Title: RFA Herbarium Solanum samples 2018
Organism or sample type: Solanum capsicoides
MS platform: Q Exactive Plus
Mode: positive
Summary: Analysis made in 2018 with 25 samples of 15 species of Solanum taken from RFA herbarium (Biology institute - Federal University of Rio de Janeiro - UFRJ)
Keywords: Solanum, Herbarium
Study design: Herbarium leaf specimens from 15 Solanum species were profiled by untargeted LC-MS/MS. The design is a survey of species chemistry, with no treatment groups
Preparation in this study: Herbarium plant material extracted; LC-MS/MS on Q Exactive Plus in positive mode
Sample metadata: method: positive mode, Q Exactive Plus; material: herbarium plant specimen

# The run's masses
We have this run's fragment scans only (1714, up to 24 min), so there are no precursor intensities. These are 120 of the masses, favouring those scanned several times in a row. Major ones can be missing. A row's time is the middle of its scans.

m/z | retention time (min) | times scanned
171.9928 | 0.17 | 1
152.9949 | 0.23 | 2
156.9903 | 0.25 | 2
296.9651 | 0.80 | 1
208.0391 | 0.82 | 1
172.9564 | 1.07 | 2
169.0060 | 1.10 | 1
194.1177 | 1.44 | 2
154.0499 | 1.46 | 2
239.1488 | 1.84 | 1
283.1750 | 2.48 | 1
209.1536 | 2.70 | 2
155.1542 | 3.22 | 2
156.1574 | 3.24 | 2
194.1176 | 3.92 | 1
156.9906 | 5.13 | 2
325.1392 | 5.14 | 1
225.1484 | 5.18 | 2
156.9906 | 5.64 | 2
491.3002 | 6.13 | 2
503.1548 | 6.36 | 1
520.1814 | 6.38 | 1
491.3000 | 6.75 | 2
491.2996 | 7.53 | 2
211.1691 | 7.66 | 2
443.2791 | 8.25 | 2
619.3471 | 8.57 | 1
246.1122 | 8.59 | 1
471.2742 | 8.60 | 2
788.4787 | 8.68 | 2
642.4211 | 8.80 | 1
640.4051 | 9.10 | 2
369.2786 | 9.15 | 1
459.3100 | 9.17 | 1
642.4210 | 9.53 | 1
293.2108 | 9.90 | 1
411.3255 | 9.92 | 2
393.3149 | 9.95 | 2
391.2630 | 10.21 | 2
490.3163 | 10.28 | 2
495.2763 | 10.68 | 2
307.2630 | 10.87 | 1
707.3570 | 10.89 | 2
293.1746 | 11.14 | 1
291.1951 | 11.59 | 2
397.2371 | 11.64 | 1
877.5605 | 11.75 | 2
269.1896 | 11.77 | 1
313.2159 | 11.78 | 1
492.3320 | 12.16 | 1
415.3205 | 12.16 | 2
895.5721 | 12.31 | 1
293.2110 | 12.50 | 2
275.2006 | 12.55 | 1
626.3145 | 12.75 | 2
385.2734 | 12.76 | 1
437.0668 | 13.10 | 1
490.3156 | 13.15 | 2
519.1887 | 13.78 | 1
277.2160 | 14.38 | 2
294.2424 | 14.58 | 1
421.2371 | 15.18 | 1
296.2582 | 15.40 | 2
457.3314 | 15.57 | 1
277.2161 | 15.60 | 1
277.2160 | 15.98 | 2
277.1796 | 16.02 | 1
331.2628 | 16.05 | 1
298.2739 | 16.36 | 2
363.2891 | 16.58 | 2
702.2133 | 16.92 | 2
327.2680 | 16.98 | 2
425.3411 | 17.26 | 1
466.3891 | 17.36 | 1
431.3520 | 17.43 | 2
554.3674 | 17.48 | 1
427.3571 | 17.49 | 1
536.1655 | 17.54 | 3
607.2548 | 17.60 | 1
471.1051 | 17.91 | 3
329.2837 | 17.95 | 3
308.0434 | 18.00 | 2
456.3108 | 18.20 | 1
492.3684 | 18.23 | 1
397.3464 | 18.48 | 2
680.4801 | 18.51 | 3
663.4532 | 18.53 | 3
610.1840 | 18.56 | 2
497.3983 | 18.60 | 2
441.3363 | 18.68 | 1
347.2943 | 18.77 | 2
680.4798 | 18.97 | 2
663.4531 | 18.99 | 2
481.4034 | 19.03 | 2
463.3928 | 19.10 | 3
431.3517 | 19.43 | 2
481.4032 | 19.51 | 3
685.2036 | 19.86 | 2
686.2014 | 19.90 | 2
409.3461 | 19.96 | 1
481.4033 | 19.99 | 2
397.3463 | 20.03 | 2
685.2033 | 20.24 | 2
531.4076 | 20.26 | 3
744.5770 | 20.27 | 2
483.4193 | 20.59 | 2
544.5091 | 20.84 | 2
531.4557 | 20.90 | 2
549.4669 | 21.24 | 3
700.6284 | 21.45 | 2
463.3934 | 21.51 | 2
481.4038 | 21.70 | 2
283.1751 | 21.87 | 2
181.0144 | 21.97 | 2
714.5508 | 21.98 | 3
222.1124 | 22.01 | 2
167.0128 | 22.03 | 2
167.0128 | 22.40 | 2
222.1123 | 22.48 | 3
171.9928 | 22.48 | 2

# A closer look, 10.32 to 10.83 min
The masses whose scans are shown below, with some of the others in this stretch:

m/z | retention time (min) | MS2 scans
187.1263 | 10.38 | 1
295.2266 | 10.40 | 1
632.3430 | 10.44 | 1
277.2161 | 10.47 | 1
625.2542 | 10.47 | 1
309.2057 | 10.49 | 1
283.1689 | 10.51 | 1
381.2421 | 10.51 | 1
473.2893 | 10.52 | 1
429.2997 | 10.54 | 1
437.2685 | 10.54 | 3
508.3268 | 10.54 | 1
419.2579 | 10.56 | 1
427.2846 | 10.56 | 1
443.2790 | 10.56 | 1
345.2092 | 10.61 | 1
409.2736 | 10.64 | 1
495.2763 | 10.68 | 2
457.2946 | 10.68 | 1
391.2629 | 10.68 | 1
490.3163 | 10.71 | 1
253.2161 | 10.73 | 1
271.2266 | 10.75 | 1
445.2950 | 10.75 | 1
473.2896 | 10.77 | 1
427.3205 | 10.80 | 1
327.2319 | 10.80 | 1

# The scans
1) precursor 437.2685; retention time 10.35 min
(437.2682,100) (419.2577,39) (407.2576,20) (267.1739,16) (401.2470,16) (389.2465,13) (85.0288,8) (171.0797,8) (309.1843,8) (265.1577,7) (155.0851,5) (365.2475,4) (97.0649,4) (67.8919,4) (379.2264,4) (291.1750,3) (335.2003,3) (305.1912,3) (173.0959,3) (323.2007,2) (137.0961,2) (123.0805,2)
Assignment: Composition C28H37O4+; not identified further. Estimated probability 1.00.
Annotated peaks: m/z 437.2682 C28H37O4+ precursor | m/z 419.2577 C28H35O3+ | m/z 407.2576 C27H35O3+ | m/z 401.2470 C28H33O2+ | m/z 389.2465 C27H33O2+ | m/z 379.2264 C25H31O3+ | m/z 365.2475 C25H33O2+ | m/z 335.2003 C23H27O2+ | m/z 323.2007 C22H27O2+ | m/z 309.1843 C21H25O2+ | m/z 291.1750 C21H23O+ | m/z 267.1739 C19H23O+ | m/z 265.1577 C19H21O+ | m/z 173.0959 C12H13O+ | m/z 171.0797 C12H11O+ | m/z 155.0851 C12H11+ | m/z 137.0961 C9H13O+ | m/z 123.0805 C8H11O+ | m/z 97.0649 C6H9O+ | m/z 85.0288 C4H5O2+

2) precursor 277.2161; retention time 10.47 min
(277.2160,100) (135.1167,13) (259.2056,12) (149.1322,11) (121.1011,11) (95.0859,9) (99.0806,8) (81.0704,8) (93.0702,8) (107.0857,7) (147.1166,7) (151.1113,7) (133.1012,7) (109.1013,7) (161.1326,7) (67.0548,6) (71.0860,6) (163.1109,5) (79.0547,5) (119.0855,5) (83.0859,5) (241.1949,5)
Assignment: Composition C18H29O2+; not identified further. Estimated probability 1.00.
Annotated peaks: m/z 277.2160 C18H29O2+ precursor | m/z 259.2056 C18H27O+ | m/z 241.1949 C18H25+ | m/z 163.1109 C11H15O+ | m/z 161.1326 C12H17+ | m/z 151.1113 C10H15O+ | m/z 149.1322 C11H17+ | m/z 147.1166 C11H15+ | m/z 135.1167 C10H15+ | m/z 133.1012 C10H13+ | m/z 119.0855 C9H11+ | m/z 109.1013 C8H13+ | m/z 107.0857 C8H11+ | m/z 99.0806 C6H11O+ | m/z 95.0859 C7H11+ | m/z 93.0702 C7H9+ | m/z 83.0859 C6H11+ | m/z 81.0704 C6H9+ | m/z 79.0547 C6H7+ | m/z 71.0860 C5H11+ | m/z 67.0548 C5H7+

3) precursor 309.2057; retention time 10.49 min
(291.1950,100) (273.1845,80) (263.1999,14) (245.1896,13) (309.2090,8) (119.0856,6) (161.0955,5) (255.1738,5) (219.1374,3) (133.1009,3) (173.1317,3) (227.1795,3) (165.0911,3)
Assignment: Composition C18H29O4+; not identified further. Estimated probability 1.00.
Annotated peaks: m/z 309.2090 C18H29O4+ precursor | m/z 291.1950 C18H27O3+ | m/z 273.1845 C18H25O2+ | m/z 263.1999 C17H27O2+ | m/z 255.1738 C18H23O+ | m/z 245.1896 C17H25O+ | m/z 161.0955 C11H13O+ | m/z 119.0856 C9H11+

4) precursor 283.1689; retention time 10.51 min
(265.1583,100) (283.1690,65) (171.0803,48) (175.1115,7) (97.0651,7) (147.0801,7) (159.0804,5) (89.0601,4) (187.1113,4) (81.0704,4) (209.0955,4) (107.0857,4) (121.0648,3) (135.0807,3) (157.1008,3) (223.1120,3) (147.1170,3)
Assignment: Composition C19H23O2+; not identified further. Estimated probability 1.00.
Annotated peaks: m/z 283.1690 C19H23O2+ precursor | m/z 265.1583 C19H21O+ | m/z 187.1113 C13H15O+ | m/z 175.1115 C12H15O+ | m/z 171.0803 C12H11O+ | m/z 159.0804 C11H11O+ | m/z 147.0801 C10H11O+ | m/z 97.0651 C6H9O+

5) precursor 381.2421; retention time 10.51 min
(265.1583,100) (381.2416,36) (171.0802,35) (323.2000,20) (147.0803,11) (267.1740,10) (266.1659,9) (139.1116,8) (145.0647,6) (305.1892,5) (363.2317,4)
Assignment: Composition C25H33O3+; not identified further. Estimated probability 1.00.
Annotated peaks: m/z 381.2416 C25H33O3+ precursor | m/z 363.2317 C25H31O2+ | m/z 323.2000 C22H27O2+ | m/z 305.1892 C22H25O+ | m/z 267.1740 C19H23O+ | m/z 265.1583 C19H21O+ | m/z 171.0802 C12H11O+ | m/z 147.0803 C10H11O+ | m/z 145.0647 C10H9O+ | m/z 139.1116 C9H15O+

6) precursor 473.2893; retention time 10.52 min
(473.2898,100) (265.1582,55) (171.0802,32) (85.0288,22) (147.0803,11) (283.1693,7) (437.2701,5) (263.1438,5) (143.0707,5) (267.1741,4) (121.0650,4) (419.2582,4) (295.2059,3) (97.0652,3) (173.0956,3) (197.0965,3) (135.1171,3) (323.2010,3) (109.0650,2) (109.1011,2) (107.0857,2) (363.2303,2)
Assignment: Composition C28H41O6+; not identified further. Estimated probability 0.99.
Annotated peaks: m/z 473.2898 C28H41O6+ precursor | m/z 419.2582 C28H35O3+ | m/z 323.2010 C22H27O2+ | m/z 295.2059 C21H27O+ | m/z 283.1693 C19H23O2+ | m/z 267.1741 C19H23O+ | m/z 265.1582 C19H21O+ | m/z 197.0965 C14H13O+ | m/z 173.0956 C12H13O+ | m/z 171.0802 C12H11O+ | m/z 147.0803 C10H11O+ | m/z 143.0707 C7H11O3+ | m/z 135.1171 C10H15+ | m/z 121.0650 C8H9O+ | m/z 109.1011 C8H13+ | m/z 109.0650 C7H9O+ | m/z 97.0652 C6H9O+ | m/z 85.0288 C4H5O2+

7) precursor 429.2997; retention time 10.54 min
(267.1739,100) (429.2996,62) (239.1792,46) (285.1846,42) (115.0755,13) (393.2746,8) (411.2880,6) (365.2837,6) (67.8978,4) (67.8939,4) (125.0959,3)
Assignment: Composition C27H41O4+; not identified further. Estimated probability 1.00.
Annotated peaks: m/z 429.2996 C27H41O4+ precursor | m/z 411.2880 C27H39O3+ | m/z 365.2837 C26H37O+ | m/z 285.1846 C19H25O2+ | m/z 267.1739 C19H23O+ | m/z 239.1792 C18H23+ | m/z 115.0755 C6H11O2+

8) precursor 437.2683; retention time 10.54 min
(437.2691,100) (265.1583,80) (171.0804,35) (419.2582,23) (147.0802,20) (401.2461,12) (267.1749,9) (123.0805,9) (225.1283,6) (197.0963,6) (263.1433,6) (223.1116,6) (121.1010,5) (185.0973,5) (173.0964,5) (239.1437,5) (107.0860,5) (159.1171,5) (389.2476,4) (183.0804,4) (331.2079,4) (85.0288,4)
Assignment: Composition C28H37O4+; not identified further. Estimated probability 1.00.
Annotated peaks: m/z 437.2691 C28H37O4+ precursor | m/z 419.2582 C28H35O3+ | m/z 389.2476 C27H33O2+ | m/z 267.1749 C19H23O+ | m/z 265.1583 C19H21O+ | m/z 263.1433 C19H19O+ | m/z 239.1437 C17H19O+ | m/z 225.1283 C16H17O+ | m/z 223.1116 C16H15O+ | m/z 197.0963 C14H13O+ | m/z 183.0804 C13H11O+ | m/z 173.0964 C12H13O+ | m/z 171.0804 C12H11O+ | m/z 159.1171 C12H15+ | m/z 147.0802 C10H11O+ | m/z 123.0805 C8H11O+ | m/z 107.0860 C8H11+ | m/z 85.0288 C4H5O2+

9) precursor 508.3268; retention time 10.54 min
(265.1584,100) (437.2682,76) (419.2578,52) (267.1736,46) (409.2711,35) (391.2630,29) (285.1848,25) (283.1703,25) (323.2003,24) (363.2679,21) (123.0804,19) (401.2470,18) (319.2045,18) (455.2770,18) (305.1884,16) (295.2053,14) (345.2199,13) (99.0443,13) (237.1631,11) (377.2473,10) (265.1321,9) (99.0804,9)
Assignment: Ion C28H46NO7+, likely [M+NH4]+ of C28H42O7; structure open. Estimated probability 0.76.
Annotated peaks: m/z 437.2682 C28H37O4+ | m/z 419.2578 C28H35O3+ | m/z 391.2630 C27H35O2+ | m/z 377.2473 C26H33O2+ | m/z 363.2679 C26H35O+ | m/z 285.1848 C19H25O2+ | m/z 267.1736 C19H23O+ | m/z 265.1584 C19H21O+ | m/z 237.1631 C18H21+ | m/z 123.0804 C8H11O+ | m/z 99.0804 C6H11O+ | m/z 99.0443 C5H7O2+
Possible structures for C28H42O7 [M+NH4]+ (probability): 19% CC(C1CC(C)(O)C(C)(O)C(O)O1)C1CCC2C3C4OC4C4(O)CC=CC(=O)C4(C)C3CCC12C | 15% CC1=C(C)C(=O)OC(C(C)C2C(O)CC3C4C5OC5C5(O)CC(O)CC(O)C5(C)C4CCC32C)C1 | 66% something else

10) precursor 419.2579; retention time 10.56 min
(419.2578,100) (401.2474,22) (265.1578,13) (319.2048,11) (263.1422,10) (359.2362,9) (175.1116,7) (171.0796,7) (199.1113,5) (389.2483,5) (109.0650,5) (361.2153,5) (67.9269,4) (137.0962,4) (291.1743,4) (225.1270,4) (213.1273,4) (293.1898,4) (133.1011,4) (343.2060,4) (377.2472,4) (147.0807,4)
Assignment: Best ion formula, uncertain: C28H35O3+. Estimated probability 0.70.
Annotated peaks: m/z 419.2578 C28H35O3+ precursor | m/z 401.2474 C28H33O2+ | m/z 389.2483 C27H33O2+ | m/z 377.2472 C26H33O2+ | m/z 361.2153 C25H29O2+ | m/z 359.2362 C26H31O+ | m/z 343.2060 C25H27O+ | m/z 319.2048 C23H27O+ | m/z 293.1898 C21H25O+ | m/z 291.1743 C21H23O+ | m/z 265.1578 C19H21O+ | m/z 263.1422 C19H19O+ | m/z 225.1270 C16H17O+ | m/z 213.1273 C15H17O+ | m/z 199.1113 C14H15O+ | m/z 175.1116 C12H15O+ | m/z 171.0796 C12H11O+ | m/z 147.0807 C10H11O+ | m/z 137.0962 C9H13O+ | m/z 133.1011 C10H13+ | m/z 109.0650 C7H9O+

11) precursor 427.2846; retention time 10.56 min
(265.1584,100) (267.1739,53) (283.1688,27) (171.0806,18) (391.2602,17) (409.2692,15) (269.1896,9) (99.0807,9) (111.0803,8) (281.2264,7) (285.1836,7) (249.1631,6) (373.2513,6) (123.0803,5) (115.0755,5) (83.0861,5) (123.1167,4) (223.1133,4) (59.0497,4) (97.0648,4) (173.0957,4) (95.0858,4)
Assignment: Composition C27H39O4+; not identified further. Estimated probability 1.00.
Annotated peaks: m/z 283.1688 C19H23O2+ | m/z 281.2264 C21H29+ | m/z 269.1896 C19H25O+ | m/z 267.1739 C19H23O+ | m/z 265.1584 C19H21O+ | m/z 249.1631 C19H21+ | m/z 171.0806 C12H11O+ | m/z 123.1167 C9H15+ | m/z 123.0803 C8H11O+ | m/z 115.0755 C6H11O2+ | m/z 111.0803 C7H11O+ | m/z 99.0807 C6H11O+ | m/z 83.0861 C6H11+ | m/z 59.0497 C3H7O+

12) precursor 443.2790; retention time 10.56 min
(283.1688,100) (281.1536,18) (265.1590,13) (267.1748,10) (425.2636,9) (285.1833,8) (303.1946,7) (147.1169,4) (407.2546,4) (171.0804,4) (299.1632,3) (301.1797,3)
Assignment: Composition C27H39O5+; not identified further. Estimated probability 0.98.
Annotated peaks: m/z 303.1946 C19H27O3+ | m/z 283.1688 C19H23O2+ | m/z 281.1536 C19H21O2+ | m/z 267.1748 C19H23O+ | m/z 265.1590 C19H21O+ | m/z 147.1169 C11H15+

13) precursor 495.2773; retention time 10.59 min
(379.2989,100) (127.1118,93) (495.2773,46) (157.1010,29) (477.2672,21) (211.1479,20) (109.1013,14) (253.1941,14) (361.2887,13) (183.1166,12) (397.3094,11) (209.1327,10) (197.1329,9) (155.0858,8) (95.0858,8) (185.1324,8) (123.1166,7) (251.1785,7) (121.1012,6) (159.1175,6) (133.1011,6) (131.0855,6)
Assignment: Best ion formula, uncertain: C27H43O6S+. Estimated probability 0.51.
Annotated peaks: m/z 495.2773 C27H43O6S+ precursor | m/z 477.2672 C27H41O5S+ | m/z 397.3094 C27H41O2+ | m/z 253.1941 C19H25+ | m/z 251.1785 C19H23+ | m/z 211.1479 C16H19+ | m/z 209.1327 C16H17+ | m/z 197.1329 C15H17+ | m/z 185.1324 C14H17+ | m/z 183.1166 C14H15+ | m/z 159.1175 C12H15+ | m/z 157.1010 C12H13+ | m/z 155.0858 C12H11+ | m/z 133.1011 C10H13+ | m/z 131.0855 C10H11+ | m/z 127.1118 C8H15O+ | m/z 123.1166 C9H15+ | m/z 109.1013 C8H13+ | m/z 95.0858 C7H11+

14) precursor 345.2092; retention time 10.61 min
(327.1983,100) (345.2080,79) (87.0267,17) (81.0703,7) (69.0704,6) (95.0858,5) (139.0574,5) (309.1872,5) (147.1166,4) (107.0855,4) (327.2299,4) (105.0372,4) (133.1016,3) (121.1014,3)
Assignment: Ion C18H33O4S+; neutral C18H32O4S, RDBE 3; structure open.
Annotated peaks: m/z 345.2080 C18H33O4S+ precursor | m/z 327.1983 C18H31O3S+ | m/z 147.1166 C11H15+ | m/z 139.0574 C8H11S+ | m/z 95.0858 C7H11+ | m/z 87.0267 C4H7S+ | m/z 81.0703 C6H9+ | m/z 69.0704 C5H9+

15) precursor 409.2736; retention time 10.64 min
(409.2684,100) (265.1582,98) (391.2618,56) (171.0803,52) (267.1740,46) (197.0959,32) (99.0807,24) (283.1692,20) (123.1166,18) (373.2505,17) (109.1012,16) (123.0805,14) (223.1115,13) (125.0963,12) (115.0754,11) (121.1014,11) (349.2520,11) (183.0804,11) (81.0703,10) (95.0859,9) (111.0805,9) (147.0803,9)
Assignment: Mass differences fit C2H4O2 to 349.2520. Low-mass fragments fit 125.0963 C8H13O+, 123.1166 C9H15+, 123.0805 C8H11O+, 115.0754 C6H11O2+, 111.0805 C7H11O+, 109.1012 C8H13+, 99.0807 C6H11O+, 95.0859 C7H11+, 81.0703 C6H9+.

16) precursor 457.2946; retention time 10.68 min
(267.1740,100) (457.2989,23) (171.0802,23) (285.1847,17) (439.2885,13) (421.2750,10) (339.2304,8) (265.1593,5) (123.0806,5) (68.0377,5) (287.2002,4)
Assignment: Composition C28H41O5+; not identified further. Estimated probability 1.00.
Annotated peaks: m/z 457.2989 C28H41O5+ precursor | m/z 421.2750 C28H37O3+ | m/z 285.1847 C19H25O2+ | m/z 267.1740 C19H23O+ | m/z 265.1593 C19H21O+ | m/z 171.0802 C12H11O+ | m/z 123.0806 C8H11O+

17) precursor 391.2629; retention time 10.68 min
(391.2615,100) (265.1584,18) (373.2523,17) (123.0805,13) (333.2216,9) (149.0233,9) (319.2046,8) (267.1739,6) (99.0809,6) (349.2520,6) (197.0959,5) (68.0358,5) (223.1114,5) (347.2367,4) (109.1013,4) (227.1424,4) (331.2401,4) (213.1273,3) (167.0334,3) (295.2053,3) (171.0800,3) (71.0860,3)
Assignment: Best ion formula, uncertain: C27H35O2+. Estimated probability 0.83.
Annotated peaks: m/z 391.2615 C27H35O2+ precursor | m/z 373.2523 C27H33O+ | m/z 349.2520 C25H33O+ | m/z 347.2367 C25H31O+ | m/z 333.2216 C24H29O+ | m/z 319.2046 C23H27O+ | m/z 295.2053 C21H27O+ | m/z 267.1739 C19H23O+ | m/z 265.1584 C19H21O+ | m/z 227.1424 C16H19O+ | m/z 223.1114 C16H15O+ | m/z 213.1273 C15H17O+ | m/z 197.0959 C14H13O+ | m/z 171.0800 C12H11O+ | m/z 123.0805 C8H11O+ | m/z 109.1013 C8H13+ | m/z 99.0809 C6H11O+ | m/z 71.0860 C5H11+

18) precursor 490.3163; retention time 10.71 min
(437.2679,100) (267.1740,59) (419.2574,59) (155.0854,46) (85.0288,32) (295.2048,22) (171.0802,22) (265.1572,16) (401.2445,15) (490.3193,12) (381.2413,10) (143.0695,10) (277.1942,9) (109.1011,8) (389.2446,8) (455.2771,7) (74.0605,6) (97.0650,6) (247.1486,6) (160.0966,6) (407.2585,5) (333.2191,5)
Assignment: Ion C28H44NO6+, likely [M+NH4]+ of C28H40O6; structure open. Estimated probability 0.95.
Annotated peaks: m/z 490.3193 C28H44NO6+ precursor | m/z 437.2679 C28H37O4+ | m/z 419.2574 C28H35O3+ | m/z 407.2585 C27H35O3+ | m/z 381.2413 C25H33O3+ | m/z 295.2048 C21H27O+ | m/z 267.1740 C19H23O+ | m/z 247.1486 C19H19+ | m/z 171.0802 C12H11O+ | m/z 160.0966 C7H14NO3+ | m/z 155.0854 C12H11+ | m/z 143.0695 C7H11O3+ | m/z 109.1011 C8H13+ | m/z 97.0650 C6H9O+ | m/z 85.0288 C4H5O2+

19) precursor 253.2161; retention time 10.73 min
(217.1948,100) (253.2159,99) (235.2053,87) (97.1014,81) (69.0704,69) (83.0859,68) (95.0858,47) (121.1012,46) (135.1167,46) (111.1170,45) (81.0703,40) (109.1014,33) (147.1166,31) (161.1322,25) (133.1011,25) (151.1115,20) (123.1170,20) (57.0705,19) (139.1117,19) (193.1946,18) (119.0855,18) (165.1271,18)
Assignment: Composition C16H29O2+; not identified further. Estimated probability 1.00.
Annotated peaks: m/z 253.2159 C16H29O2+ precursor | m/z 235.2053 C16H27O+ | m/z 217.1948 C16H25+ | m/z 193.1946 C14H25+ | m/z 165.1271 C11H17O+ | m/z 151.1115 C10H15O+ | m/z 139.1117 C9H15O+ | m/z 135.1167 C10H15+ | m/z 133.1011 C10H13+ | m/z 123.1170 C9H15+ | m/z 119.0855 C9H11+ | m/z 111.1170 C8H15+ | m/z 109.1014 C8H13+ | m/z 97.1014 C7H13+ | m/z 95.0858 C7H11+ | m/z 83.0859 C6H11+ | m/z 81.0703 C6H9+ | m/z 69.0704 C5H9+ | m/z 57.0705 C4H9+

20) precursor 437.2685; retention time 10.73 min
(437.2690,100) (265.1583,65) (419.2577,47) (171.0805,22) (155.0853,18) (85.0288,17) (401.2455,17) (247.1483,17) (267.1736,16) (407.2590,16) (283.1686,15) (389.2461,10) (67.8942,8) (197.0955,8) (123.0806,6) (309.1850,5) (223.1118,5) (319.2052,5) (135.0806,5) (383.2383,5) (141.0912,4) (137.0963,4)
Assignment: Composition C28H37O4+; not identified further. Estimated probability 1.00.
Annotated peaks: m/z 437.2690 C28H37O4+ precursor | m/z 419.2577 C28H35O3+ | m/z 407.2590 C27H35O3+ | m/z 319.2052 C23H27O+ | m/z 309.1850 C21H25O2+ | m/z 283.1686 C19H23O2+ | m/z 267.1736 C19H23O+ | m/z 265.1583 C19H21O+ | m/z 247.1483 C19H19+ | m/z 223.1118 C16H15O+ | m/z 197.0955 C14H13O+ | m/z 171.0805 C12H11O+ | m/z 155.0853 C12H11+ | m/z 141.0912 C8H13O2+ | m/z 137.0963 C9H13O+ | m/z 135.0806 C9H11O+ | m/z 123.0806 C8H11O+ | m/z 85.0288 C4H5O2+

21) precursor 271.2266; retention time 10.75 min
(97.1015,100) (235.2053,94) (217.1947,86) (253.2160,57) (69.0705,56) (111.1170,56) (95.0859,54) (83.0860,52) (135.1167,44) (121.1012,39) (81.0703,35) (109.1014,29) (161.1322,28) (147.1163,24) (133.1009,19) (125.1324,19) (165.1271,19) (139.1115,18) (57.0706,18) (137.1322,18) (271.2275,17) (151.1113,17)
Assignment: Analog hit: 16-hydroxypalmitic acid | O=C(O)CCCCCCCCCCCCCCCO | [M+H]+ | delta -2.0157 | -H2. (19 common, 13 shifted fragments) Formula C16H30O3, [M+H]+. Most simply two fewer hydrogens (one more ring or double bond), position undetermined. The scaffold is a hypothesis.
Annotated peaks: m/z 271.2275 C16H31O3+ precursor | m/z 253.2160 C16H29O2+ | m/z 235.2053 C16H27O+ | m/z 217.1947 C16H25+ | m/z 147.1163 C11H15+ | m/z 139.1115 C9H15O+ | m/z 137.1322 C10H17+ | m/z 135.1167 C10H15+ | m/z 133.1009 C10H13+ | m/z 125.1324 C9H17+ | m/z 111.1170 C8H15+ | m/z 109.1014 C8H13+ | m/z 97.1015 C7H13+ | m/z 95.0859 C7H11+ | m/z 83.0860 C6H11+ | m/z 81.0703 C6H9+ | m/z 69.0705 C5H9+ | m/z 57.0706 C4H9+

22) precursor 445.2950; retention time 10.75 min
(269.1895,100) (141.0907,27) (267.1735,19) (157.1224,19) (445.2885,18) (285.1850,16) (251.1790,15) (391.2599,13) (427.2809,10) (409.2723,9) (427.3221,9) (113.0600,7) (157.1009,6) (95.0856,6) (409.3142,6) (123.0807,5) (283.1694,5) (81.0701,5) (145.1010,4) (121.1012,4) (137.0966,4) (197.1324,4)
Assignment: Composition C27H41O5+; not identified further. Estimated probability 0.97.
Annotated peaks: m/z 285.1850 C19H25O2+ | m/z 283.1694 C19H23O2+ | m/z 269.1895 C19H25O+ | m/z 267.1735 C19H23O+ | m/z 251.1790 C19H23+ | m/z 157.1224 C9H17O2+ | m/z 157.1009 C12H13+ | m/z 145.1010 C11H13+ | m/z 141.0907 C8H13O2+ | m/z 137.0966 C9H13O+ | m/z 123.0807 C8H11O+ | m/z 113.0600 C6H9O2+ | m/z 95.0856 C7H11+ | m/z 81.0701 C6H9+

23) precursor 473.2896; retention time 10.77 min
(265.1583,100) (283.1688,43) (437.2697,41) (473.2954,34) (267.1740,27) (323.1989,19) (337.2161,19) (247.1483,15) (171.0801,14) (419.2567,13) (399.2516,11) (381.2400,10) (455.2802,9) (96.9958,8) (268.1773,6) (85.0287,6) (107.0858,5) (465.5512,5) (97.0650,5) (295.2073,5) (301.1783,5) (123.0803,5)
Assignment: Composition C28H41O6+; not identified further. Estimated probability 1.00. Class: Steroids and steroid derivatives.
Annotated peaks: m/z 455.2802 C28H39O5+ | m/z 437.2697 C28H37O4+ | m/z 419.2567 C28H35O3+ | m/z 337.2161 C23H29O2+ | m/z 283.1688 C19H23O2+ | m/z 267.1740 C19H23O+ | m/z 265.1583 C19H21O+ | m/z 247.1483 C19H19+ | m/z 171.0801 C12H11O+ | m/z 123.0803 C8H11O+ | m/z 107.0858 C8H11+ | m/z 97.0650 C6H9O+ | m/z 85.0287 C4H5O2+

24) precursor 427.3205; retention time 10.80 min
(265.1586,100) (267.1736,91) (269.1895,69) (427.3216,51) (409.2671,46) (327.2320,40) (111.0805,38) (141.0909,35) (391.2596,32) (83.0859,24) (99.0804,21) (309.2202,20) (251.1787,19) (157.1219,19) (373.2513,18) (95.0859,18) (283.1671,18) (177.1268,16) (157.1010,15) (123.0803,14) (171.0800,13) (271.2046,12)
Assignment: Best ion formula, uncertain: C28H43O3+. Estimated probability 0.59. Class: Steroids and steroid derivatives.
Annotated peaks: m/z 427.3216 C28H43O3+ precursor | m/z 327.2320 C22H31O2+ | m/z 271.2046 C19H27O+ | m/z 269.1895 C19H25O+ | m/z 267.1736 C19H23O+ | m/z 251.1787 C19H23+ | m/z 177.1268 C12H17O+ | m/z 171.0800 C12H11O+ | m/z 157.1219 C9H17O2+ | m/z 157.1010 C12H13+ | m/z 141.0909 C8H13O2+ | m/z 123.0803 C8H11O+ | m/z 111.0805 C7H11O+ | m/z 99.0804 C6H11O+ | m/z 95.0859 C7H11+ | m/z 83.0859 C6H11+

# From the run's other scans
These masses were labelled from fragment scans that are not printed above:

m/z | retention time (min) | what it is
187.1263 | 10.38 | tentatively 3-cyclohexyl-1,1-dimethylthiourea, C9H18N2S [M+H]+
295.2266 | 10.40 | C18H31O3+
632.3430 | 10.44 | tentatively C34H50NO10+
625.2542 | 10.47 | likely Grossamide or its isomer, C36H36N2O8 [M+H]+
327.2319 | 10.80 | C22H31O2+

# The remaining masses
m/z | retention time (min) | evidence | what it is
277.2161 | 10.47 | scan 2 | C18H29O2+
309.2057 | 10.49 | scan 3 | C18H29O4+
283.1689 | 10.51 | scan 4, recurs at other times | C19H23O2+ (perhaps background, or a peak's tail)
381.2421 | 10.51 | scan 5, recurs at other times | C25H33O3+ (perhaps background, or a peak's tail)
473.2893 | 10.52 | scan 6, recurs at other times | C28H41O6+ (perhaps background, or a peak's tail)
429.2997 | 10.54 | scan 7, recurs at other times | C27H41O4+ (perhaps background, or a peak's tail)
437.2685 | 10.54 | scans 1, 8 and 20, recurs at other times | C28H37O4+ (perhaps background, or a peak's tail)
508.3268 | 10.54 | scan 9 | probably C28H42O7 [M+NH4]+
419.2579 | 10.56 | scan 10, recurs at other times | tentatively C28H35O3+ (perhaps background, or a peak's tail)
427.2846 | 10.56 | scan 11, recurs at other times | C27H39O4+ (perhaps background, or a peak's tail)
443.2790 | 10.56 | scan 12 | C27H39O5+
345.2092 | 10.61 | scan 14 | C18H33O4S+
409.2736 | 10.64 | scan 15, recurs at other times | unknown (perhaps background, or a peak's tail)
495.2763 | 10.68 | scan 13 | tentatively C27H43O6S+
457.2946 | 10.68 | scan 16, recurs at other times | C28H41O5+ (perhaps background, or a peak's tail)
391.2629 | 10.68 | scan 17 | tentatively C27H35O2+
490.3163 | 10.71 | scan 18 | probably C28H40O6 [M+NH4]+
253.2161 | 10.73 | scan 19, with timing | probably [M+H-H2O]+ of the molecule that gives 271.2266 (C16H30O3)
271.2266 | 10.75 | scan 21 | probably C16H30O3 [M+H]+
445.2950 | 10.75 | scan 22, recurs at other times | C27H41O5+ (perhaps background, or a peak's tail)
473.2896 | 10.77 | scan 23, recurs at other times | C28H41O6+ (perhaps background, or a peak's tail)
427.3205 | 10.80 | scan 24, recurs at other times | tentatively C28H43O3+ (perhaps background, or a peak's tail)

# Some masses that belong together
- At 10.75 min, 2 masses probably come from one molecule, C16H30O3: 271.2266 [M+H]+ and 253.2161 [M+H-H2O]+.